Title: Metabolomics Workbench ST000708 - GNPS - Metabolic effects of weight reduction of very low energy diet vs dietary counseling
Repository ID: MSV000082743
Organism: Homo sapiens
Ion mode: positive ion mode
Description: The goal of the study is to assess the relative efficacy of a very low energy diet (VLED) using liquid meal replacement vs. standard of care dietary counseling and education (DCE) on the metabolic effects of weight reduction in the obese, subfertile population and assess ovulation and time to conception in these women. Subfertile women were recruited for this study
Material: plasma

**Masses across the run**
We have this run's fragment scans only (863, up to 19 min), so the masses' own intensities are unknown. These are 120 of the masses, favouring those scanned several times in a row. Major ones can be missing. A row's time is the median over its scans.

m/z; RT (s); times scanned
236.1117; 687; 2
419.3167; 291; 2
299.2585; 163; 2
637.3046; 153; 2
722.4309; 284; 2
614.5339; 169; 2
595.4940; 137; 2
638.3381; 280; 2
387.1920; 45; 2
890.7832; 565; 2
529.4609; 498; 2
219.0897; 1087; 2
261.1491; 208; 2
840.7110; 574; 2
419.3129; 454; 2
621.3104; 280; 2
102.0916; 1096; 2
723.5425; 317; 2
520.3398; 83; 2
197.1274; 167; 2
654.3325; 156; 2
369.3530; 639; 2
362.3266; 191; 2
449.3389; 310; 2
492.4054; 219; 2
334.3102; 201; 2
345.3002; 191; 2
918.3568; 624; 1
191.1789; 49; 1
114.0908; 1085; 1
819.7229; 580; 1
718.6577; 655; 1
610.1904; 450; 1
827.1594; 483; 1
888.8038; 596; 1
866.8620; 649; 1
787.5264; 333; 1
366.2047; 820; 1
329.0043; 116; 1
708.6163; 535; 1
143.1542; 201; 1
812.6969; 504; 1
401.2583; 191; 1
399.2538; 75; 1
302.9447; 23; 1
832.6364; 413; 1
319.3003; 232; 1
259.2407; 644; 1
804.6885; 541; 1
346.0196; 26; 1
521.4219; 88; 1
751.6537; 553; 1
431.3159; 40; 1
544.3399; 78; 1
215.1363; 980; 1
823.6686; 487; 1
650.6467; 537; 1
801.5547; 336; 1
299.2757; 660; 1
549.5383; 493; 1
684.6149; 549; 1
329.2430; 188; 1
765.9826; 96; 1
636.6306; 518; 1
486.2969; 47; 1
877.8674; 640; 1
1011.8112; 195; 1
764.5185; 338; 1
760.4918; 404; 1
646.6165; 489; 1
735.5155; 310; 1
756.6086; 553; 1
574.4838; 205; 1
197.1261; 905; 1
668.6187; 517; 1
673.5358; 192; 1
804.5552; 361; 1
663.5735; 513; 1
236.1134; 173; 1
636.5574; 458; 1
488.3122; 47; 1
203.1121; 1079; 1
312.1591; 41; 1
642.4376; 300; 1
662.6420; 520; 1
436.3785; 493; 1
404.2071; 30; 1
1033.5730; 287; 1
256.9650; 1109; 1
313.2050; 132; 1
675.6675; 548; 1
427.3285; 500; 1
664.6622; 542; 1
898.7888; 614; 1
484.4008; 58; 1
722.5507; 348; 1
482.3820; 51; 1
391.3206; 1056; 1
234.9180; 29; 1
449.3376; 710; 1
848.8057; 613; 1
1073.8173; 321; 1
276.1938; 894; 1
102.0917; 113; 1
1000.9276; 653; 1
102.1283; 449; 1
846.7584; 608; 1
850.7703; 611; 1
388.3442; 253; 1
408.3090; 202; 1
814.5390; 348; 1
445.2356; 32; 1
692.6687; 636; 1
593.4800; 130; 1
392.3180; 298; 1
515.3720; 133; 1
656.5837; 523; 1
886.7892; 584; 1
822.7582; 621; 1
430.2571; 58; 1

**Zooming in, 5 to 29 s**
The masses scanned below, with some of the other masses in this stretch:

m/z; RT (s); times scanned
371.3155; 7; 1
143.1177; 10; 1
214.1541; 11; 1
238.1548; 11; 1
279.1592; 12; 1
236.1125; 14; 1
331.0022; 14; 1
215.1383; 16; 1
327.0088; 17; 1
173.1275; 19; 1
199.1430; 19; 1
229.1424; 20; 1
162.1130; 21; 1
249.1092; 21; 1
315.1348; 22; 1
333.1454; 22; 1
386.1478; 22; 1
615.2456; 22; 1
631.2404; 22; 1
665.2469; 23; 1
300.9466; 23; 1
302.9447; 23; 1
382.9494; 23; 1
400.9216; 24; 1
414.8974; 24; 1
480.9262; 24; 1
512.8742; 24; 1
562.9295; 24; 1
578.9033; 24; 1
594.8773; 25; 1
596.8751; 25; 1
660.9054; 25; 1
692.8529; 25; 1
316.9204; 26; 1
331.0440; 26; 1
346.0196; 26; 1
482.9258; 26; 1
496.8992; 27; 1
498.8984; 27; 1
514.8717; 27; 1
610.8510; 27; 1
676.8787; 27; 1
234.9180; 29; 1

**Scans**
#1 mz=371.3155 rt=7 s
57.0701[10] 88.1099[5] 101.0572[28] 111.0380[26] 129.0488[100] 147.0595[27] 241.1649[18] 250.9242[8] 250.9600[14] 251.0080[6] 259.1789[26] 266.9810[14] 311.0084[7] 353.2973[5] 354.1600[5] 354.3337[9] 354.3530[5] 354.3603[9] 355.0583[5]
Ion formula C22H43O4+; adduct and structure open. A better scan would help confirm this. Much of the strong signal is not assigned to this ion.

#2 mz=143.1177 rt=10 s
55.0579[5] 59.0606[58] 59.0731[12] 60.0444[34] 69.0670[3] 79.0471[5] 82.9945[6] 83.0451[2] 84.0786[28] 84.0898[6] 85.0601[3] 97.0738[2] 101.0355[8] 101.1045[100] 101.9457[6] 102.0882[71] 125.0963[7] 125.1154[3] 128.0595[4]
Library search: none. No formula scored well. Fragments with one fitting formula: 60.0444 C2H6NO+, 59.0606 C2H7N2+.

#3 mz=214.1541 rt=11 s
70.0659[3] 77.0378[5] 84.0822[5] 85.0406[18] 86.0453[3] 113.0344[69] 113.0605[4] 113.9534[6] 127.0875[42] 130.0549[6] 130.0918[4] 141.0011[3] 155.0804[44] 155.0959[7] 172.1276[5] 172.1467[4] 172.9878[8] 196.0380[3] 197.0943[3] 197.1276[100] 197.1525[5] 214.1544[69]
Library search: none. Formula candidates: C8H21N3NaO2+, score 0.14. Mass differences fit NH3 to 197.1276, C3H9N to 155.0804. Fragments with one fitting formula: 127.0875 C6H11N2O+, 113.0344 C4H5N2O2+, 85.0406 C3H5N2O+.

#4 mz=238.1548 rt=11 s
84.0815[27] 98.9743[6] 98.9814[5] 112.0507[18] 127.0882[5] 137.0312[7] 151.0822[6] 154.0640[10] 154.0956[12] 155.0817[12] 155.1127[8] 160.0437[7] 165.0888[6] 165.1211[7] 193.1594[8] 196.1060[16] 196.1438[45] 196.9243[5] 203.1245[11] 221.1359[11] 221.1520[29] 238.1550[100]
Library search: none. No formula scored well. Mass differences fit C2H2O to 196.1438. Fragments with one fitting formula: 112.0507 C4H6N3O+, 84.0815 C5H10N+.

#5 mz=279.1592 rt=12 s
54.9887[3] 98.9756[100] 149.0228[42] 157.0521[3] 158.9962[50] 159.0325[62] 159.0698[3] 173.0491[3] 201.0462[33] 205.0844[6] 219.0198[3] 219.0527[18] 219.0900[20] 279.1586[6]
Likely calcium adduct ion: CaC10H27N2O4+. (p = 0.73)

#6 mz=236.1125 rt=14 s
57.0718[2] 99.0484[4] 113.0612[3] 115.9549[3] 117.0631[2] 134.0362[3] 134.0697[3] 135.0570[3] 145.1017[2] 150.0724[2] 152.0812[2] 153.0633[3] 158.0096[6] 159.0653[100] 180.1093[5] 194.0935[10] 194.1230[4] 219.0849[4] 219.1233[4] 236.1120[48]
[M+NH4]+ of C9H14O6; probably triacetin, CC(=O)OCC(COC(C)=O)OC(C)=O or a near isomer. (p = 0.78).
Chance of each structure for C9H14O6 [M+NH4]+:
  triacetin, CC(=O)OCC(COC(C)=O)OC(C)=O: 0.39
  none of these: 0.61
Assigned peaks:
  m/z 159.0653 C7H11O4+ loss of C2H7NO2
  m/z 236.1120 precursor

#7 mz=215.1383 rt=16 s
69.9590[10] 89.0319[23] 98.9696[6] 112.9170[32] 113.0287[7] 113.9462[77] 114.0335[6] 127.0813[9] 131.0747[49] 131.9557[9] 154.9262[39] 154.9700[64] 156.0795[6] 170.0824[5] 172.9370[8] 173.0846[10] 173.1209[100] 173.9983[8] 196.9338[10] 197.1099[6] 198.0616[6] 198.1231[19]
Ion formula probably C10H19N2O3+. A better scan would help confirm this. Much of the strong signal is not assigned to this ion.

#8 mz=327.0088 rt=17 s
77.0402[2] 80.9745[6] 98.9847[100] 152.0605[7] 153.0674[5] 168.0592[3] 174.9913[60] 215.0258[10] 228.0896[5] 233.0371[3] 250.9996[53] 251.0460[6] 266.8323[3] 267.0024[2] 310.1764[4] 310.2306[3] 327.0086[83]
Ion C9H19Cl3O4P+, likely [M+H]+ of C9H18Cl3O4P; structure open.

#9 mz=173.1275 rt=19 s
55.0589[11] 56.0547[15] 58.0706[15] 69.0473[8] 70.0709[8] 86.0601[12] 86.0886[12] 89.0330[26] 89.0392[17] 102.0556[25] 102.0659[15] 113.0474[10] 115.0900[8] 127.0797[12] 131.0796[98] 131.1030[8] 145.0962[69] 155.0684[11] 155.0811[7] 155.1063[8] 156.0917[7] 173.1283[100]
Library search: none. No formula scored well. Mass differences fit C2H4 to 145.0962, C3H6 to 131.0796. Fragments with one fitting formula: 102.0659 C3H8N3O+, 102.0556 C4H8NO2+, 86.0601 C4H8NO+.

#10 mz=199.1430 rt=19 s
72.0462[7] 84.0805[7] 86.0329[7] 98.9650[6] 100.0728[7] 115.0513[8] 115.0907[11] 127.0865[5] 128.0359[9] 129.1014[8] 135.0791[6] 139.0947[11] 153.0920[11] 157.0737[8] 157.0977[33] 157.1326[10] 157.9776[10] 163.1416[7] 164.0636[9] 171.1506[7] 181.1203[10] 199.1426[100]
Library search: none. No formula scored well. Mass differences fit C2H2O to 157.1326. Fragments with one fitting formula: 157.0977 C7H13N2O2+, 84.0805 C5H10N+.

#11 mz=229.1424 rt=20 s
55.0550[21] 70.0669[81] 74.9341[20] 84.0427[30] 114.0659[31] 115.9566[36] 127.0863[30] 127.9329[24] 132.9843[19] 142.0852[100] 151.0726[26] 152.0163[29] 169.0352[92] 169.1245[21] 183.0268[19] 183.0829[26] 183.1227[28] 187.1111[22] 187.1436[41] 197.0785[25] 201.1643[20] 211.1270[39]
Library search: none. No formula scored well. Fragments with one fitting formula: 114.0659 C4H8N3O+, 55.0550 C4H7+.

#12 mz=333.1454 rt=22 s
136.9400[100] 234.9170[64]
Ion formula probably C17H21N2O5+. A better scan would help confirm this. Much of the strong signal is not assigned to this ion.

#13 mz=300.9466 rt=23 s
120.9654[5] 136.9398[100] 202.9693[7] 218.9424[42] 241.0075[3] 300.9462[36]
Likely inorganic or metal-containing ion. (p = 0.80)

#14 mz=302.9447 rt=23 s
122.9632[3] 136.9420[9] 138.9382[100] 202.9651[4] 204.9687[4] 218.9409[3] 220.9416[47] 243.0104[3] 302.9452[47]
Likely inorganic or metal-containing ion. (p = 0.80)

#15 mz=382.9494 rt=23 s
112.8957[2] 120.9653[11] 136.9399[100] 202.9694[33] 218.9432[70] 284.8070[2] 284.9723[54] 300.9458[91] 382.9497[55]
Likely inorganic or metal-containing ion. (p = 0.80)

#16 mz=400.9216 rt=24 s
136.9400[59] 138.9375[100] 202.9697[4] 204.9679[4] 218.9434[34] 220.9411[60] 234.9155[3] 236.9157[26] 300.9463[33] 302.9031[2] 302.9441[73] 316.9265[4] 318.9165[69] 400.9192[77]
Likely inorganic or metal-containing ion. (p = 0.80)

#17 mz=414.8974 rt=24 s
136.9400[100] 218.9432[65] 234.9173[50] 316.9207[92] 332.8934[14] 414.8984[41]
Likely inorganic or metal-containing ion. (p = 0.80)

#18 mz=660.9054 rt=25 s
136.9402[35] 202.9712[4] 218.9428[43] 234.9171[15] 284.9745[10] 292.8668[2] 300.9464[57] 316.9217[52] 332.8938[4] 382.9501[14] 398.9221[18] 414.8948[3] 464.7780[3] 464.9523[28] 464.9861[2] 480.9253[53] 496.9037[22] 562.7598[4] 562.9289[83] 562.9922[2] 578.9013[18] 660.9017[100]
Likely inorganic or metal-containing ion. (p = 0.80)

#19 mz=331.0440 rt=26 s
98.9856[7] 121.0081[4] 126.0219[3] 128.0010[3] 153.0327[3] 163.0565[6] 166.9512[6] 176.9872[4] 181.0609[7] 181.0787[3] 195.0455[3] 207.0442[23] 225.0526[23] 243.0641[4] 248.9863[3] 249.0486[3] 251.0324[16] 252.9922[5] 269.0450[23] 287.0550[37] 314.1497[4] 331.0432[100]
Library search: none. Formula candidates: C10H12N4O7P+, score 0.17. Mass differences fit CO2 to 287.0550.

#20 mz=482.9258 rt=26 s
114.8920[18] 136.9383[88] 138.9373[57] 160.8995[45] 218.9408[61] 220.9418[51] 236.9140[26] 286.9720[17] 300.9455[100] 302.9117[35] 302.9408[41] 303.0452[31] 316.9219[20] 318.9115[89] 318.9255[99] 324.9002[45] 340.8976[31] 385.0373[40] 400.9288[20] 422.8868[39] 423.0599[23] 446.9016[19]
Likely inorganic or metal-containing ion. (p = 0.80)

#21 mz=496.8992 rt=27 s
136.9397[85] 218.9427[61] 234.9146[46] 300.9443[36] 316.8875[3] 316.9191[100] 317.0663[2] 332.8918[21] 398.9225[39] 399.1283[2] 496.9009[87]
Likely inorganic or metal-containing ion. (p = 0.80)

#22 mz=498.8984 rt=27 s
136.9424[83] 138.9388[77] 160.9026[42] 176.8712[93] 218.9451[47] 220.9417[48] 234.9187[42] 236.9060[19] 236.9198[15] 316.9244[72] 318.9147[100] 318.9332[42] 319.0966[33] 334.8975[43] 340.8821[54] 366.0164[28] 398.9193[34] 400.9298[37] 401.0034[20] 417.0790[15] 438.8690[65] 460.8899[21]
Likely salt cluster ion. (p = 0.80)

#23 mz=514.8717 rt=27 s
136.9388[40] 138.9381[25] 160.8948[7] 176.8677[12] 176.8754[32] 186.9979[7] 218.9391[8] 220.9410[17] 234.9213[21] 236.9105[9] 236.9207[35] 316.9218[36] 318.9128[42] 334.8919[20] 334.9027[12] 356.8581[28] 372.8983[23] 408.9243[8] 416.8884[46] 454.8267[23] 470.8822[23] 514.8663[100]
Likely inorganic or metal-containing ion. (p = 0.65)

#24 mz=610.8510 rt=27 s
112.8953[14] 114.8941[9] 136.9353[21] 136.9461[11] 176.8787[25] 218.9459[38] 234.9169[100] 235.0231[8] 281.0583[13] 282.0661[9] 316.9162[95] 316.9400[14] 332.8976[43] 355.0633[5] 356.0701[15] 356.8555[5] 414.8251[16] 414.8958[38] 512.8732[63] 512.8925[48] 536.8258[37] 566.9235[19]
Likely inorganic or metal-containing ion. (p = 0.80)

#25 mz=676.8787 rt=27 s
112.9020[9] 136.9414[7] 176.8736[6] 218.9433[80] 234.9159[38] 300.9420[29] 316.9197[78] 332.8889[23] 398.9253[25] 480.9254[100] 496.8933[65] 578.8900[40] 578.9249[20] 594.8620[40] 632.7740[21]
Likely inorganic or metal-containing ion. (p = 0.80)

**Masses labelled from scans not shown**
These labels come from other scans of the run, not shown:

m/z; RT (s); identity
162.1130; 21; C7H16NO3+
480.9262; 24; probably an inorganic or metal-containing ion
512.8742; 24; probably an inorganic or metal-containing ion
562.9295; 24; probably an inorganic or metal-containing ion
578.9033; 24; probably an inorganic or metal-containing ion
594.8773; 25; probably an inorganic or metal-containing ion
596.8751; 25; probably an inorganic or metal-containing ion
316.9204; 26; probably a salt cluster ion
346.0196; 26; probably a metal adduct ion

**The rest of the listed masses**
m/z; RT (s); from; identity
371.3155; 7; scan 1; probably C22H43O4+ (the spectrum may be mixed)
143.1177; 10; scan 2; no label
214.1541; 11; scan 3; no label
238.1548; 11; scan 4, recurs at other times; no label (perhaps background, or a peak's tail)
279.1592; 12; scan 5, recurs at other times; probably a calcium adduct ion (perhaps background, or a peak's tail)
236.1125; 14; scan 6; likely triacetin or an isomer, C9H14O6 [M+NH4]+
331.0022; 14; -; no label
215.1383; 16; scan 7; tentatively C10H19N2O3+ (the spectrum may be mixed)
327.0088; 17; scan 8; probably C9H18Cl3O4P [M+H]+
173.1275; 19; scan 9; no label
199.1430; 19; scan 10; no label
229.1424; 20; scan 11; no label
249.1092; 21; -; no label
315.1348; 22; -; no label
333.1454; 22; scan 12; tentatively C17H21N2O5+ (the spectrum may be mixed)
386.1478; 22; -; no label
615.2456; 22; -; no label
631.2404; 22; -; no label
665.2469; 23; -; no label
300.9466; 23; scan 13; probably an inorganic or metal-containing ion
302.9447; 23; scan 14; probably an inorganic or metal-containing ion
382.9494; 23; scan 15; probably an inorganic or metal-containing ion
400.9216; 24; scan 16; probably an inorganic or metal-containing ion
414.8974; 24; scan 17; probably an inorganic or metal-containing ion
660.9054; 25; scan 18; probably an inorganic or metal-containing ion
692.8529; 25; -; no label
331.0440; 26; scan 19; no label
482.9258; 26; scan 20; probably an inorganic or metal-containing ion
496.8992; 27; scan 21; probably an inorganic or metal-containing ion
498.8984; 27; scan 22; probably a salt cluster ion
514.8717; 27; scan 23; probably an inorganic or metal-containing ion
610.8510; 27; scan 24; probably an inorganic or metal-containing ion
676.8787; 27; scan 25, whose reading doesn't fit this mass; no label
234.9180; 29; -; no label